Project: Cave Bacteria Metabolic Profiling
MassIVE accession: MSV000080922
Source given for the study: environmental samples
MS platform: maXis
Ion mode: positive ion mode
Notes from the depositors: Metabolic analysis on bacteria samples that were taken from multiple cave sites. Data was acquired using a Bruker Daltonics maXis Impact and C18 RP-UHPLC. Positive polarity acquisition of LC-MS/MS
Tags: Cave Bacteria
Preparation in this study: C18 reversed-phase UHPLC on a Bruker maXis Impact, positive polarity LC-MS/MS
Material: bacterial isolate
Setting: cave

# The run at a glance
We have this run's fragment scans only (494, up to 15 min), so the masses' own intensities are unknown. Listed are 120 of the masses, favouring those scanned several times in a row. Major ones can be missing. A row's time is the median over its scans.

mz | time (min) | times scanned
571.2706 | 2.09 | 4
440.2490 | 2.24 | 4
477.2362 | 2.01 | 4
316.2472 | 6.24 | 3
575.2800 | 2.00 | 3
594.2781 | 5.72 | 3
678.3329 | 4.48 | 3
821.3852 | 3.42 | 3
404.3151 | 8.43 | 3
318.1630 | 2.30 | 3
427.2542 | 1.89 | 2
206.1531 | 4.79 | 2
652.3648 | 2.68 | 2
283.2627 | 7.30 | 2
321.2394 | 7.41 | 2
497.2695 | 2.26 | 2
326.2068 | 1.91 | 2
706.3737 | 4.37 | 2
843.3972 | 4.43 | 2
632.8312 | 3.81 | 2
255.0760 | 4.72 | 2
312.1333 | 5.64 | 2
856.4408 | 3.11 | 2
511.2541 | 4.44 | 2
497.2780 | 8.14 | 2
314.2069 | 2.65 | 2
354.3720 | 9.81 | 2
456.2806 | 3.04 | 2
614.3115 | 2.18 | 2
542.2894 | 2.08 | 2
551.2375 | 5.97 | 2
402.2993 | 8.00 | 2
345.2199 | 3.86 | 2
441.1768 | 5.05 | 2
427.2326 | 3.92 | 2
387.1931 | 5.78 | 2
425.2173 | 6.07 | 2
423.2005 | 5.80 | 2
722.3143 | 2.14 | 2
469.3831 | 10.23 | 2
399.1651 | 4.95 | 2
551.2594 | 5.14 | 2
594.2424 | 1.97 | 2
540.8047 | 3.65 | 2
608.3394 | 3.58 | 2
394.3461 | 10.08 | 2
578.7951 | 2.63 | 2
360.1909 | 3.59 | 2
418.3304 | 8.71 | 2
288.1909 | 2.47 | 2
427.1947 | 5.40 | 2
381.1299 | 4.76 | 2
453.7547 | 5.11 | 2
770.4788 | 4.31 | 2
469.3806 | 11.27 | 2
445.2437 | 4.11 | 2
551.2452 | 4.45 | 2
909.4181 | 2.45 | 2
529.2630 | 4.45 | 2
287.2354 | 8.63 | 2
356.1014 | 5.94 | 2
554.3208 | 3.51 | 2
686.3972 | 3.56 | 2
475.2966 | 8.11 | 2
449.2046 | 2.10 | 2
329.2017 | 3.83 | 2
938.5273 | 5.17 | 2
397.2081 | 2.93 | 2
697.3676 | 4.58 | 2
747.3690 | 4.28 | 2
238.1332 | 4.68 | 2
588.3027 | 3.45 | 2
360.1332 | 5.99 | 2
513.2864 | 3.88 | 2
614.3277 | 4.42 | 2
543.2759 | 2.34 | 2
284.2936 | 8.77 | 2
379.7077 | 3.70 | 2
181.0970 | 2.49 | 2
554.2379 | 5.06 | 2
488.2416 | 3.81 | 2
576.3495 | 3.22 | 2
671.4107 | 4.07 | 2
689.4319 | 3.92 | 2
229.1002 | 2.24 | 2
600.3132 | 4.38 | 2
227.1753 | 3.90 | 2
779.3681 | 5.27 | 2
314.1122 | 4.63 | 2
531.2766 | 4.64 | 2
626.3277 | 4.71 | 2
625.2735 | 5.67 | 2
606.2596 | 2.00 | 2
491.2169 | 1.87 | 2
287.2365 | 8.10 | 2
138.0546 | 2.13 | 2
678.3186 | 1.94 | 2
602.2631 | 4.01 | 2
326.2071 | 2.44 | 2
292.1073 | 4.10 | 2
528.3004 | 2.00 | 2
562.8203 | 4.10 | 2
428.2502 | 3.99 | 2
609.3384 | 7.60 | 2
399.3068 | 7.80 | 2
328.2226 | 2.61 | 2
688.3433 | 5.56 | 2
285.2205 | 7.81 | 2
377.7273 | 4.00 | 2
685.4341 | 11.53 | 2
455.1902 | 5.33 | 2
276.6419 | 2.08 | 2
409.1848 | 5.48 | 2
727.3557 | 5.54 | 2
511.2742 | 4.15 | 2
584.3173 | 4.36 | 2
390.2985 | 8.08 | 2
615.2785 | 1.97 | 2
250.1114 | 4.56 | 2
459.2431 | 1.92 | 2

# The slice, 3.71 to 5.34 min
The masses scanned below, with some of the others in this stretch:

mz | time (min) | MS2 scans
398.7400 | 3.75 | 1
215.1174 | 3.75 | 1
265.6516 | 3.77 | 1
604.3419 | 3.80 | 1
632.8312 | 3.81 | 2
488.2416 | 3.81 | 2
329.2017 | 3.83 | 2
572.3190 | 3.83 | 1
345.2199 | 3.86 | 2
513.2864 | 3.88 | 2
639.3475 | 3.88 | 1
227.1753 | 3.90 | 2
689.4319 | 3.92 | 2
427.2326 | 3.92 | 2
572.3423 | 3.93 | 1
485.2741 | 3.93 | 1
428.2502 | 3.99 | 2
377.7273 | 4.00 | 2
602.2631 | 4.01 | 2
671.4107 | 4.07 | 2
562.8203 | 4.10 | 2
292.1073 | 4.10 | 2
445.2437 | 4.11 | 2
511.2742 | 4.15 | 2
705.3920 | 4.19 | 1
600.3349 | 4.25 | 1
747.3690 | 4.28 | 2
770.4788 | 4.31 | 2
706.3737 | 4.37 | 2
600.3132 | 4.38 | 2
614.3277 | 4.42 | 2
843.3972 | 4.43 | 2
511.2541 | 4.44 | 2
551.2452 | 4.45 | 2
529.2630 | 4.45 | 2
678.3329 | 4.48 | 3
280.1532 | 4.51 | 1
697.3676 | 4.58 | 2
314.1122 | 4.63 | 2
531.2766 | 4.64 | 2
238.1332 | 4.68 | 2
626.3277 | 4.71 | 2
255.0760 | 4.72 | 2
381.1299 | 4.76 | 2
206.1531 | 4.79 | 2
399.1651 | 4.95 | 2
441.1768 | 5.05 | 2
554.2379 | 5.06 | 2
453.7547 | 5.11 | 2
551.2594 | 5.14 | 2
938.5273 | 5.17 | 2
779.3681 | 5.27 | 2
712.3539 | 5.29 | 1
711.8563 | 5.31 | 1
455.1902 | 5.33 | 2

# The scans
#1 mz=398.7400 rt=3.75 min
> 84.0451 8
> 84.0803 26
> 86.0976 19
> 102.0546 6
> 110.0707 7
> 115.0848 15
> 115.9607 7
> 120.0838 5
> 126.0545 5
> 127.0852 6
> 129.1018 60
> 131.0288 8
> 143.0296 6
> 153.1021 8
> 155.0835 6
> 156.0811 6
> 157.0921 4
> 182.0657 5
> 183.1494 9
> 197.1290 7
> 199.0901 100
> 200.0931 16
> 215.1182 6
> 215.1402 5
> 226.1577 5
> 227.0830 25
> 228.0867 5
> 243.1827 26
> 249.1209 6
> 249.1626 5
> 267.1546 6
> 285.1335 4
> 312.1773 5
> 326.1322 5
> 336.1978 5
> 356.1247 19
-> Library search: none. No confident formula. Small ions: 115.0848 C5H11N2O+, 102.0546 C4H8NO2+, 86.0976 C5H12N+, 84.0803 C5H10N+, 84.0451 C4H6NO+. Often a marker: 86.0976 (leucine or isoleucine immonium), 84.0803 (lysine or pipecolate immonium); isomers are possible.

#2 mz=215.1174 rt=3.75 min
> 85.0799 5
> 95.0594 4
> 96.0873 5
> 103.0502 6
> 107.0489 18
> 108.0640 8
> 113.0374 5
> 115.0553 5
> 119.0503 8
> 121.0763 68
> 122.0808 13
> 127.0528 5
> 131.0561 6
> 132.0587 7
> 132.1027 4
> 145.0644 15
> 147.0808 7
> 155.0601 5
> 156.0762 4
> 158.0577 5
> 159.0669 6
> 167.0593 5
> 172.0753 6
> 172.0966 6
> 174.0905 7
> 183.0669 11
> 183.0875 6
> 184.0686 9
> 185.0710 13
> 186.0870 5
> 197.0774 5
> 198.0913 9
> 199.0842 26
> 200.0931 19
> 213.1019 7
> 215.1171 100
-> Ion C13H15N2O+, likely [M+H]+ of C13H14N2O; structure open.
Fragment ions:
- 95.0594 C5H7N2+ loss of C8H8O
- 107.0489 C7H7O+ loss of C6H8N2
- 113.0374 C9H5+ loss of C4H10N2O
- 115.0553 C9H7+ loss of C4H8N2O
- 119.0503 C8H7O+ loss of C5H8N2
- 121.0763 C7H9N2+ loss of C6H6O
- 127.0528 C10H7+ loss of C3H8N2O
- 145.0644 C10H9O+ loss of C3H6N2
- 147.0808 C10H11O+ loss of C3H4N2
- 155.0601 C10H7N2+ loss of C3H8O
- 167.0593 C11H7N2+
- 172.0753 C11H10NO+ loss of C2H5N
- 174.0905 C11H12NO+ loss of C2H3N
- 185.0710 C11H9N2O+ loss of C2H6
- 198.0913 C13H12NO+ loss of NH3
- 215.1171 C13H15N2O+ precursor

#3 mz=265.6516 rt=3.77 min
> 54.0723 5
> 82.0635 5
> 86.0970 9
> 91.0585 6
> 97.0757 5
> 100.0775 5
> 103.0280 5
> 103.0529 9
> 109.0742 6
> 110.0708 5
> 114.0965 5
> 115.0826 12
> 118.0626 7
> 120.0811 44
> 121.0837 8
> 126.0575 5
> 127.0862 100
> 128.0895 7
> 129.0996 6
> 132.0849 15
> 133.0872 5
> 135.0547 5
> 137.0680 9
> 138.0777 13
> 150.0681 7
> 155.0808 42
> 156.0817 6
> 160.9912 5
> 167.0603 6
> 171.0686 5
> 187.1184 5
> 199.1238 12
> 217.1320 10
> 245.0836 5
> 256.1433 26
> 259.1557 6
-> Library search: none. No confident formula.

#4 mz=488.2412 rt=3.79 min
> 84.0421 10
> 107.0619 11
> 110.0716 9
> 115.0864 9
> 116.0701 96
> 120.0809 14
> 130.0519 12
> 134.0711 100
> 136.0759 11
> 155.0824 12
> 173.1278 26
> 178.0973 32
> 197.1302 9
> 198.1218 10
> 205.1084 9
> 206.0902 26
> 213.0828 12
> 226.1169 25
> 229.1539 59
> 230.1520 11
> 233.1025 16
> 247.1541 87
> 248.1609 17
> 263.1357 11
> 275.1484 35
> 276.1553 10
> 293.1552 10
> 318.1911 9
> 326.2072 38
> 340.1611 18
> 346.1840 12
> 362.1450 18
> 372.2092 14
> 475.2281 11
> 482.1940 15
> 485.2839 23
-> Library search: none. No confident formula. Small ions: 116.0701 C5H10NO2+, 115.0864 C5H11N2O+.

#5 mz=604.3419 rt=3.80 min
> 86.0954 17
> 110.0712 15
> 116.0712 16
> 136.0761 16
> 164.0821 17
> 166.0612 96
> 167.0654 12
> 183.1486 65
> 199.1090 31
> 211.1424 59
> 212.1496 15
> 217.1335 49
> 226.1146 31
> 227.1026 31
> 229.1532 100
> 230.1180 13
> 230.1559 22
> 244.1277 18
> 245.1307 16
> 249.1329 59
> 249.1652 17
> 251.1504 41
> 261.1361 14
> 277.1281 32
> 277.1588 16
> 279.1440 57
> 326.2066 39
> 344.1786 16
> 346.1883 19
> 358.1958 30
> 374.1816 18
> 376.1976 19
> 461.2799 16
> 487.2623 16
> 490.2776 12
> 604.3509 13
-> Ion C29H46N7O7+, likely [M+H]+ of C29H45N7O7; structure open. Class: Polypeptides.
Fragment ions:
- 86.0954 C5H12N+
- 110.0712 C5H8N3+
- 116.0712 C5H10NO2+
- 136.0761 C8H10NO+
- 164.0821 C8H10N3O+
- 166.0612 C7H8N3O2+
- 183.1486 C10H19N2O+
- 199.1090 C9H15N2O3+
- 212.1496 C9H18N5O+
- 217.1335 C13H17N2O+
- 226.1146 C5H16N5O5+
- 229.1532 C11H21N2O3+
- 230.1180 C14H16NO2+
- 344.1786 C15H26N3O6+
- 461.2799 C24H37N4O5+ loss of C5H9N3O2
- 487.2623 C24H35N6O5+ loss of C5H11NO2
- 604.3509 C29H46N7O7+ precursor

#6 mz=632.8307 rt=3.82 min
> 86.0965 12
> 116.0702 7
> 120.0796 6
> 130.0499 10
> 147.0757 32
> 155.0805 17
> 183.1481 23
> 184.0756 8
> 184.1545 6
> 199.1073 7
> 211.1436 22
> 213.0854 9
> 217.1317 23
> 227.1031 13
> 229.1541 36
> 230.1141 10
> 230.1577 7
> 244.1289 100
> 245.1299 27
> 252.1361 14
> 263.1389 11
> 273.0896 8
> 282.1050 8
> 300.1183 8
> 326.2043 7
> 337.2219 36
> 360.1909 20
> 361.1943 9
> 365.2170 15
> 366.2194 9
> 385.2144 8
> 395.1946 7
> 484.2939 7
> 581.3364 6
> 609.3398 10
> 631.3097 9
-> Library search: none. No confident formula. Small ions: 116.0702 C5H10NO2+, 86.0965 C5H12N+.

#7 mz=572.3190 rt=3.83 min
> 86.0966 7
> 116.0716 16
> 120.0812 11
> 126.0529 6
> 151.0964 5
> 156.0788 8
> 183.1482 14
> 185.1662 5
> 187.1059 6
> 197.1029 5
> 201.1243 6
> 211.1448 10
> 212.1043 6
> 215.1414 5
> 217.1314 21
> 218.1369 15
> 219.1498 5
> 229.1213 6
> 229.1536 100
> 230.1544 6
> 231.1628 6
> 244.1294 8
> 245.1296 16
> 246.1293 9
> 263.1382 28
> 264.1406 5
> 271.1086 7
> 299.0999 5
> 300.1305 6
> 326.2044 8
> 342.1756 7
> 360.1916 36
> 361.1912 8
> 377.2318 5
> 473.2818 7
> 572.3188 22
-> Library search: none. No confident formula. Small ions: 116.0716 C5H10NO2+, 86.0966 C5H12N+.

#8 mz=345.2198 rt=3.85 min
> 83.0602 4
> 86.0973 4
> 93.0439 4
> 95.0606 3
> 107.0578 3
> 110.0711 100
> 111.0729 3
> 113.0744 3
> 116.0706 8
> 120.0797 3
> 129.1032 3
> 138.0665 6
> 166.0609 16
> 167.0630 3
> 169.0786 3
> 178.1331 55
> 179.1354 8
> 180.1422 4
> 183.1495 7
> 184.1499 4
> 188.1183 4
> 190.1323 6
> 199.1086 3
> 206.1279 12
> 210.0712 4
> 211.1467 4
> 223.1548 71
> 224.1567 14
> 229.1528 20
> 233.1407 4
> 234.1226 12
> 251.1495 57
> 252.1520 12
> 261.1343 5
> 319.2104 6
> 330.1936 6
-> Reads as magnesium adduct ion (MgC13H34N2O5Na+).

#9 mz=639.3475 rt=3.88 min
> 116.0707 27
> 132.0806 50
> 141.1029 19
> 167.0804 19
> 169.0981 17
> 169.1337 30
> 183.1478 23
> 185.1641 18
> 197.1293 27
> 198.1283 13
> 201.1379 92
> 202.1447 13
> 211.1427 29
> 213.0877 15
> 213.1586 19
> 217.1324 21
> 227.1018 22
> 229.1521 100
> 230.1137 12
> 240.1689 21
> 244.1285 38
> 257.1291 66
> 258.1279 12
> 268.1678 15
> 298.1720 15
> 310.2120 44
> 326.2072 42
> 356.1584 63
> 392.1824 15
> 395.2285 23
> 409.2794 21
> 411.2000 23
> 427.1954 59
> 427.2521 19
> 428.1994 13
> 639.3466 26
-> Ion C33H47N6O7+, likely [M+H]+ of C33H46N6O7; structure open. A better scan would help confirm this.
Fragment ions:
- 116.0707 C5H10NO2+
- 132.0806 C9H10N+
- 141.1029 C7H13N2O+
- 169.0981 C8H13N2O2+
- 169.1337 C9H17N2O+
- 185.1641 C10H21N2O+
- 197.1293 C10H17N2O2+
- 198.1283 C14H16N+
- 201.1379 C13H17N2+
- 202.1447 C10H20NO3+
- 213.1586 C11H21N2O2+
- 229.1521 C11H21N2O3+
- 230.1137 C9H16N3O4+
- 244.1285 C10H18N3O4+
- 257.1291 C15H17N2O2+
- 298.1720 C9H24N5O6+
- 639.3466 C33H47N6O7+ precursor

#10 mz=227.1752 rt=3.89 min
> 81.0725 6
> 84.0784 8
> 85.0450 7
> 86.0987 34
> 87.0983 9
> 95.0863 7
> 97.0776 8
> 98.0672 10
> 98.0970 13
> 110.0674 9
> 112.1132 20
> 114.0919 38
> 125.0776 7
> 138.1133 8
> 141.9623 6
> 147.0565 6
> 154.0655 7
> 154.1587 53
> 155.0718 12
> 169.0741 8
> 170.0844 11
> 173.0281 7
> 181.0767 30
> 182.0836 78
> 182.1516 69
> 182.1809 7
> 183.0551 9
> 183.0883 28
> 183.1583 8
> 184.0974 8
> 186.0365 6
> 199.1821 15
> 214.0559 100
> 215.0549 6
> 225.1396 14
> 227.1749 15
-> Ion C12H23N2O2+, likely [M+H]+ of C12H22N2O2; structure open. Much of the strong signal is not assigned to this ion.

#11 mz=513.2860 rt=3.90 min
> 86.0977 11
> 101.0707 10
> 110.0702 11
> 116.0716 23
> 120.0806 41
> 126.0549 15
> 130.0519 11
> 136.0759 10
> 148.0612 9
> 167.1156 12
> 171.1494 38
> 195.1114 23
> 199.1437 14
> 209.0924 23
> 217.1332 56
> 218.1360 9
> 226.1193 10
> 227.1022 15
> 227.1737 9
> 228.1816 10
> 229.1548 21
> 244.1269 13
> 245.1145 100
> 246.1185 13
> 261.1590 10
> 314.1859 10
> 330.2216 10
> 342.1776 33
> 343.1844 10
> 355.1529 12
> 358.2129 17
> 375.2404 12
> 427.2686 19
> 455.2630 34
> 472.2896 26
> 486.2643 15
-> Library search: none. No confident formula. Small ions: 116.0716 C5H10NO2+, 101.0707 C4H9N2O+, 86.0977 C5H12N+.

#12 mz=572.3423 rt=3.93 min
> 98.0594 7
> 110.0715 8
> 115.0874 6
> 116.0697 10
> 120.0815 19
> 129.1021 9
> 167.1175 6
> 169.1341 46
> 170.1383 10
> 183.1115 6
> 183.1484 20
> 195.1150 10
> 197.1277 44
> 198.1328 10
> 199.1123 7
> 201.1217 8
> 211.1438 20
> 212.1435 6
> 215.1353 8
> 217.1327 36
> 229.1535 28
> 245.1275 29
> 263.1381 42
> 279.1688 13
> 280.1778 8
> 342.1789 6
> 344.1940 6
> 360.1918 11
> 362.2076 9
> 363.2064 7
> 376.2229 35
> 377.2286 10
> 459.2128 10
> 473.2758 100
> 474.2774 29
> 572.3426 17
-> [M+H]+ of C30H45N5O6; a weak lead is CC(C)CC(NC(=O)C(Cc1ccccc1)NC(=O)C1CCCN1C(=O)C1CCCN1C(=O)C(N)C(C)C)C(=O)O or something close to it. Class: Polypeptides.
Fragment ions:
- 98.0594 C5H8NO+
- 110.0715 C5H8N3+
- 115.0874 C5H11N2O+
- 116.0697 C5H10NO2+
- 120.0815 C8H10N+
- 129.1021 C6H13N2O+
- 167.1175 C9H15N2O+
- 169.1341 C9H17N2O+
- 183.1484 C10H19N2O+
- 197.1277 C10H17N2O2+
- 199.1123 C14H15O+
- 211.1438 C11H19N2O2+
- 212.1435 C15H18N+
- 217.1327 C13H17N2O+
- 229.1535 C11H21N2O3+
- 473.2758 C25H37N4O5+ loss of C5H9NO
- 572.3426 C30H46N5O6+ precursor

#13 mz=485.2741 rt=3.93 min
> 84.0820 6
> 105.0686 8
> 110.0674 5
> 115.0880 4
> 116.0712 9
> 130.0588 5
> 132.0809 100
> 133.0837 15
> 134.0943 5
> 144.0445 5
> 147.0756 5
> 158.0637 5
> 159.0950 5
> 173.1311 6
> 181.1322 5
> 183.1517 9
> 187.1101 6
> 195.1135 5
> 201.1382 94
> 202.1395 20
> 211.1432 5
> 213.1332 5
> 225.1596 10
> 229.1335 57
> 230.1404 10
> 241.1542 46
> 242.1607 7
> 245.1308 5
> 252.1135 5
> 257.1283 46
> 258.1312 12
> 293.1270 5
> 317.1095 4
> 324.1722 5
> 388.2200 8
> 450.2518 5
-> Ion C26H37N4O5+, likely [M+H]+ of C26H36N4O5; structure open. Class: Carboxylic acids and derivatives.
Fragment ions:
- 84.0820 C5H10N+
- 105.0686 C8H9+
- 115.0880 C5H11N2O+
- 116.0712 C5H10NO2+
- 132.0809 C9H10N+
- 144.0445 C9H6NO+
- 147.0756 C5H11N2O3+
- 173.1311 C13H17+
- 181.1322 C10H17N2O+
- 195.1135 C10H15N2O2+
- 201.1382 C13H17N2+
- 211.1432 C11H19N2O2+
- 213.1332 C9H17N4O2+
- 225.1596 C12H21N2O2+
- 229.1335 C14H17N2O+
- 230.1404 C11H20NO4+
- 241.1542 C12H21N2O3+
- 252.1135 C15H14N3O+
- 257.1283 C15H17N2O2+
- 388.2200 C21H30N3O4+ loss of C5H7NO

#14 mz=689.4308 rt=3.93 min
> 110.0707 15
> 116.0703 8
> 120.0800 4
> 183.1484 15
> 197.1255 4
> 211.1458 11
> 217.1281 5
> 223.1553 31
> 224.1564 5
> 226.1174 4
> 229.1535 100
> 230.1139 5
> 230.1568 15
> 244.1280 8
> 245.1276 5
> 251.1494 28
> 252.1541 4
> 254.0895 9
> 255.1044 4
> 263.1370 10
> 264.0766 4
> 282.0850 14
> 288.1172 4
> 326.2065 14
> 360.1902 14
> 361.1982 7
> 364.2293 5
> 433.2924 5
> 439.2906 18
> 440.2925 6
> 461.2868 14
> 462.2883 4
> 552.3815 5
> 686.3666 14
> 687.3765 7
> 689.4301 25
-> Ion C34H57N8O7+, likely [M+H]+ of C34H56N8O7; structure open.
Fragment ions:
- 110.0707 C5H8N3+
- 116.0703 C5H10NO2+
- 120.0800 C8H10N+
- 183.1484 C10H19N2O+
- 254.0895 C9H12N5O4+
- 264.0766 C15H10N3O2+
- 689.4301 C34H57N8O7+ precursor
Ranked candidates for C34H56N8O7 [M+H]+:
- 0.28 CC(C)CC(NC(=O)C1CCCN1C(=O)C(CC(C)C)NC(=O)C1CCCN1C(=O)C(CC(C)C)NC(=O)C(N)Cc1cnc[nH]1)C(=O)O
- 0.72 not listed

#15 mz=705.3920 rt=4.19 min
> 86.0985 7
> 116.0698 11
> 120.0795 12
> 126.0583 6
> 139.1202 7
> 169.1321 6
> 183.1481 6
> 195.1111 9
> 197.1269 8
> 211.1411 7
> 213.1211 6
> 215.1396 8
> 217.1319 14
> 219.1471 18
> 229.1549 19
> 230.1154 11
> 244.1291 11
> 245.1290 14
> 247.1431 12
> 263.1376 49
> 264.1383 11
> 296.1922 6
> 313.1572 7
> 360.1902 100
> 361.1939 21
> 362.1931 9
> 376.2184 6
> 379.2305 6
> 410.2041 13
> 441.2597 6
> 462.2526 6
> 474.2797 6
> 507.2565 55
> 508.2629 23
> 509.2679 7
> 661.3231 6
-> Ion C38H53N6O7+, likely [M+H]+ of C38H52N6O7; structure open.
Fragment ions:
- 116.0698 C5H10NO2+
- 120.0795 C8H10N+
- 183.1481 C10H19N2O+
- 211.1411 C6H19N4O4+
- 215.1396 C10H19N2O3+
- 229.1549 C11H21N2O3+
- 244.1291 C10H18N3O4+
- 245.1290 C14H17N2O2+
- 296.1922 C10H26N5O5+
- 376.2184 C15H30N5O6+

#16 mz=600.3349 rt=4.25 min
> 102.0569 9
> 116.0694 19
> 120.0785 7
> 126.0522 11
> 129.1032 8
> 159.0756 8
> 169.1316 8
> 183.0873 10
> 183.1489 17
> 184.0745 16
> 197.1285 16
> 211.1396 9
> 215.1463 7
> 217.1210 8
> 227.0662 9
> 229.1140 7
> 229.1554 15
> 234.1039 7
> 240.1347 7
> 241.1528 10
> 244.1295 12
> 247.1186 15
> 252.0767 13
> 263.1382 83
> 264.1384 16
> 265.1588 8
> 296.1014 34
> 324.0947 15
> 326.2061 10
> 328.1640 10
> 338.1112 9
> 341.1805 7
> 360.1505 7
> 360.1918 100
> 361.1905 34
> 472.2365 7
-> Ion C31H46N5O7+, likely [M+H]+ of C31H45N5O7; structure open. Class: Polypeptides.
Fragment ions:
- 102.0569 C4H8NO2+
- 129.1032 C6H13N2O+
- 159.0756 C6H11N2O3+
- 183.1489 C10H19N2O+
- 197.1285 C10H17N2O2+
- 211.1396 C6H19N4O4+
- 227.0662 C9H11N2O5+
- 229.1140 C5H17N4O6+
- 229.1554 C11H21N2O3+
- 234.1039 C15H12N3+
- 240.1347 C11H18N3O3+
- 244.1295 C10H18N3O4+
- 252.0767 C14H10N3O2+
- 264.1384 C18H18NO+
- 265.1588 C19H21O+
- 341.1805 C15H25N4O5+
- 360.1505 C13H22N5O7+
- 472.2365 C26H34NO7+ loss of C5H12N4

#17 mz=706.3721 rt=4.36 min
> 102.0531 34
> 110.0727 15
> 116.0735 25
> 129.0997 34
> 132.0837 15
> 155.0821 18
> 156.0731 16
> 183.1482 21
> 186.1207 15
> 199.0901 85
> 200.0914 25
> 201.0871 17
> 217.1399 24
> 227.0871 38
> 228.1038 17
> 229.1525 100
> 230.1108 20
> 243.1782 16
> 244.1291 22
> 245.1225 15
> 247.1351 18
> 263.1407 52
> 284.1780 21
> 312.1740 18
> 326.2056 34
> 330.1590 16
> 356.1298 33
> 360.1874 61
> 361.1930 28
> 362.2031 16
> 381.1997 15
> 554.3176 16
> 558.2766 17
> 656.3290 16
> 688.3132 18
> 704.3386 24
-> Ion C42H49FN5O4+; neutral C42H48FN5O4, RDBE 21; structure open.
Fragment ions:
- 132.0837 C6H11FNO+
- 183.1482 C10H19N2O+
- 201.0871 C8H13N2O4+
- 217.1399 C15H18F+
- 229.1525 C11H21N2O3+
- 230.1108 C13H13FN3+
- 243.1782 C14H24FO2+
- 244.1291 C10H18N3O4+

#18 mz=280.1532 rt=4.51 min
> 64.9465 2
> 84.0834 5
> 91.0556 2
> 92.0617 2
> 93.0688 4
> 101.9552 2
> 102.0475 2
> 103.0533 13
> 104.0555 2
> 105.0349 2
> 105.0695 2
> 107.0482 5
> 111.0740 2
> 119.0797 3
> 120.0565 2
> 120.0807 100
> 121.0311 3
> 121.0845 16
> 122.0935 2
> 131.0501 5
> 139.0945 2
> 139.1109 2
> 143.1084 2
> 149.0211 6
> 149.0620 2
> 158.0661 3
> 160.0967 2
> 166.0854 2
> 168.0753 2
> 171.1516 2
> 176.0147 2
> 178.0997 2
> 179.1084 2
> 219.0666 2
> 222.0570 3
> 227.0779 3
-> Composition C15H22NO4+; not identified further. Class: Carboxylic acids and derivatives.
Fragment ions:
- 103.0533 C8H7+ loss of C7H15NO4
- 107.0482 C7H7O+ loss of C8H15NO3
- 120.0807 C8H10N+ loss of C7H12O4
- 131.0501 C9H7O+ loss of C6H15NO3

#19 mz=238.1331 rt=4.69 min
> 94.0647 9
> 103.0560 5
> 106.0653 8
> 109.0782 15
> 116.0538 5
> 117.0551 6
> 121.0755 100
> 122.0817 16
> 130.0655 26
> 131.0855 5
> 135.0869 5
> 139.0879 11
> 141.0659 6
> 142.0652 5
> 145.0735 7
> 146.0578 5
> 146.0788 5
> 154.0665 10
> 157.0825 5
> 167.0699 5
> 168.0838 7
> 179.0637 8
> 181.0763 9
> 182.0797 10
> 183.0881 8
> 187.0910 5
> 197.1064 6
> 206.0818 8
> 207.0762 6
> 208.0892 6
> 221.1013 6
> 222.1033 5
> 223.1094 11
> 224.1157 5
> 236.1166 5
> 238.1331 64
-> Ion C15H16N3+, likely [M+H]+ of C15H15N3; structure open. Class: Indoles and derivatives.
Fragment ions:
- 94.0647 C6H8N+ loss of C9H8N2
- 103.0560 C8H7+ loss of C7H9N3
- 106.0653 C7H8N+ loss of C8H8N2
- 121.0755 C7H9N2+ loss of C8H7N
- 130.0655 C9H8N+ loss of C6H8N2
- 131.0855 C10H11+ loss of C5H5N3
- 142.0652 C10H8N+ loss of C5H8N2
- 154.0665 C11H8N+ loss of C4H8N2
- 181.0763 C12H9N2+ loss of C3H7N
- 197.1064 C13H13N2+ loss of C2H3N
- 208.0892 C13H10N3+ loss of C2H6
- 222.1033 C14H12N3+ loss of CH4
- 238.1331 C15H16N3+ precursor

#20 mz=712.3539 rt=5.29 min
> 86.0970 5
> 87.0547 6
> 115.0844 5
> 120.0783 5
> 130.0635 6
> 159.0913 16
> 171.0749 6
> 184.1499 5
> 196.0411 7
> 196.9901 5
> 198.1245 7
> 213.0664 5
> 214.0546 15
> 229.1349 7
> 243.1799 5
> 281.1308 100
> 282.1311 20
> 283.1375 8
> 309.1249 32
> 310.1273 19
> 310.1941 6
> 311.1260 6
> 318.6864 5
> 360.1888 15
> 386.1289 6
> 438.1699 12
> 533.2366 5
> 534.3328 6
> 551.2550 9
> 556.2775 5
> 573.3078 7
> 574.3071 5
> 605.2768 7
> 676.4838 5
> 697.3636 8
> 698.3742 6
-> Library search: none. No confident formula. Small ions: 87.0547 C3H7N2O+, 86.0970 C5H12N+.

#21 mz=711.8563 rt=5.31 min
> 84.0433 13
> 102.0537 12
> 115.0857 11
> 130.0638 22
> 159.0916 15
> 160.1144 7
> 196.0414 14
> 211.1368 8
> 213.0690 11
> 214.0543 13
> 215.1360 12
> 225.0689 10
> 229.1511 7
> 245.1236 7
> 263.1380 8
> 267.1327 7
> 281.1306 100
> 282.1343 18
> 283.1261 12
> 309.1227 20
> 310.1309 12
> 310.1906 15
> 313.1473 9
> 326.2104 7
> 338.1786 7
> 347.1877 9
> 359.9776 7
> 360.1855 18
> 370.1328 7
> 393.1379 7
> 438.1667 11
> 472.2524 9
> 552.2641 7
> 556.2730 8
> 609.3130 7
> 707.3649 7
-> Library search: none. No confident formula. Small ions: 115.0857 C5H11N2O+, 102.0537 C4H8NO2+.

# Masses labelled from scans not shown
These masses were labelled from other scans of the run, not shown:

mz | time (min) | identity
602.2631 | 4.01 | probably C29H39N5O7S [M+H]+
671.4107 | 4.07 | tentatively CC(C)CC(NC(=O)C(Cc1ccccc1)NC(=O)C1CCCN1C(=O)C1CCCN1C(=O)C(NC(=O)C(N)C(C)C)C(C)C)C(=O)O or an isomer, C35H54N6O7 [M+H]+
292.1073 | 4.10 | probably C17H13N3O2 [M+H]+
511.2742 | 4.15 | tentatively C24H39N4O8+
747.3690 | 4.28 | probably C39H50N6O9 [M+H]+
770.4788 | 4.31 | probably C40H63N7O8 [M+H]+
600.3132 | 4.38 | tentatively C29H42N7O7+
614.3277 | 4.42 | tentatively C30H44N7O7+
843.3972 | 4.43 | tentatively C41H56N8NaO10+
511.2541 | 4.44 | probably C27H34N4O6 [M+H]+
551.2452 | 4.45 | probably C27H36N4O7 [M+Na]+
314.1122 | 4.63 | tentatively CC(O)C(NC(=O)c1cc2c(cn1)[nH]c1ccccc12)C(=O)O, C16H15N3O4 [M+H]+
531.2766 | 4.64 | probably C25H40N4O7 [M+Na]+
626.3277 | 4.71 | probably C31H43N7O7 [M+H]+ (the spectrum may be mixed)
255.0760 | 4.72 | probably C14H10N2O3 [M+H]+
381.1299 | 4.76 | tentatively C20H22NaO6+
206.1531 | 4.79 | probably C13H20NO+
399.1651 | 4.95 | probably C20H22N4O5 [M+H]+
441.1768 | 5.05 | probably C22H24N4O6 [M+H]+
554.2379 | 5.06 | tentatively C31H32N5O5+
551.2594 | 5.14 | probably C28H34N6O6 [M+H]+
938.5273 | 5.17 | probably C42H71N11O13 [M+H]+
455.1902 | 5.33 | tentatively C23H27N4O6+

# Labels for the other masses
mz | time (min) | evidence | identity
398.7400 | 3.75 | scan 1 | unassigned
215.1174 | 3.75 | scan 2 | probably C13H14N2O [M+H]+
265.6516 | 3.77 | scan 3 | unassigned
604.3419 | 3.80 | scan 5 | probably C29H45N7O7 [M+H]+
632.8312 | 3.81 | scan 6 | unassigned
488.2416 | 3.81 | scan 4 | unassigned
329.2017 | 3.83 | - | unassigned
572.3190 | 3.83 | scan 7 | unassigned
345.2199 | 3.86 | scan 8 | probably a magnesium adduct ion
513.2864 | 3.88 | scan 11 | unassigned
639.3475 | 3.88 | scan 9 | probably C33H46N6O7 [M+H]+
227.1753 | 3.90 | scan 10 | probably C12H22N2O2 [M+H]+ (the spectrum may be mixed)
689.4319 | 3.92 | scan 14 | probably C34H56N8O7 [M+H]+
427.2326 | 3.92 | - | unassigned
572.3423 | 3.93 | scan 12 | tentatively CC(C)CC(NC(=O)C(Cc1ccccc1)NC(=O)C1CCCN1C(=O)C1CCCN1C(=O)C(N)C(C)C)C(=O)O or an isomer, C30H45N5O6 [M+H]+
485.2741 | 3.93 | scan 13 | probably C26H36N4O5 [M+H]+
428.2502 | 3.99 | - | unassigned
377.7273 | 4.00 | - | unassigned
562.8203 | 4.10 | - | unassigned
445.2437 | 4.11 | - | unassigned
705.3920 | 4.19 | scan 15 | probably C38H52N6O7 [M+H]+
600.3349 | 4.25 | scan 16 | probably C31H45N5O7 [M+H]+
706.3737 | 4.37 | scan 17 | C42H49FN5O4+
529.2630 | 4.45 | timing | probably [M+H]+ of the molecule that gives 551.2452 (C27H36N4O7)
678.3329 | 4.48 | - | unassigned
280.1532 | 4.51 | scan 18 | C15H22NO4+
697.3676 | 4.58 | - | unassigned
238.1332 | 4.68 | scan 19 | probably C15H15N3 [M+H]+
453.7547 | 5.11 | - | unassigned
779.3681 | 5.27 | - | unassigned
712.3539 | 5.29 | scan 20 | unassigned
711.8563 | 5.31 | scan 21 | unassigned

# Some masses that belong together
- At 4.45 min, 2 masses probably come from one molecule, C27H36N4O7: 551.2452 [M+Na]+ and 529.2630 [M+H]+.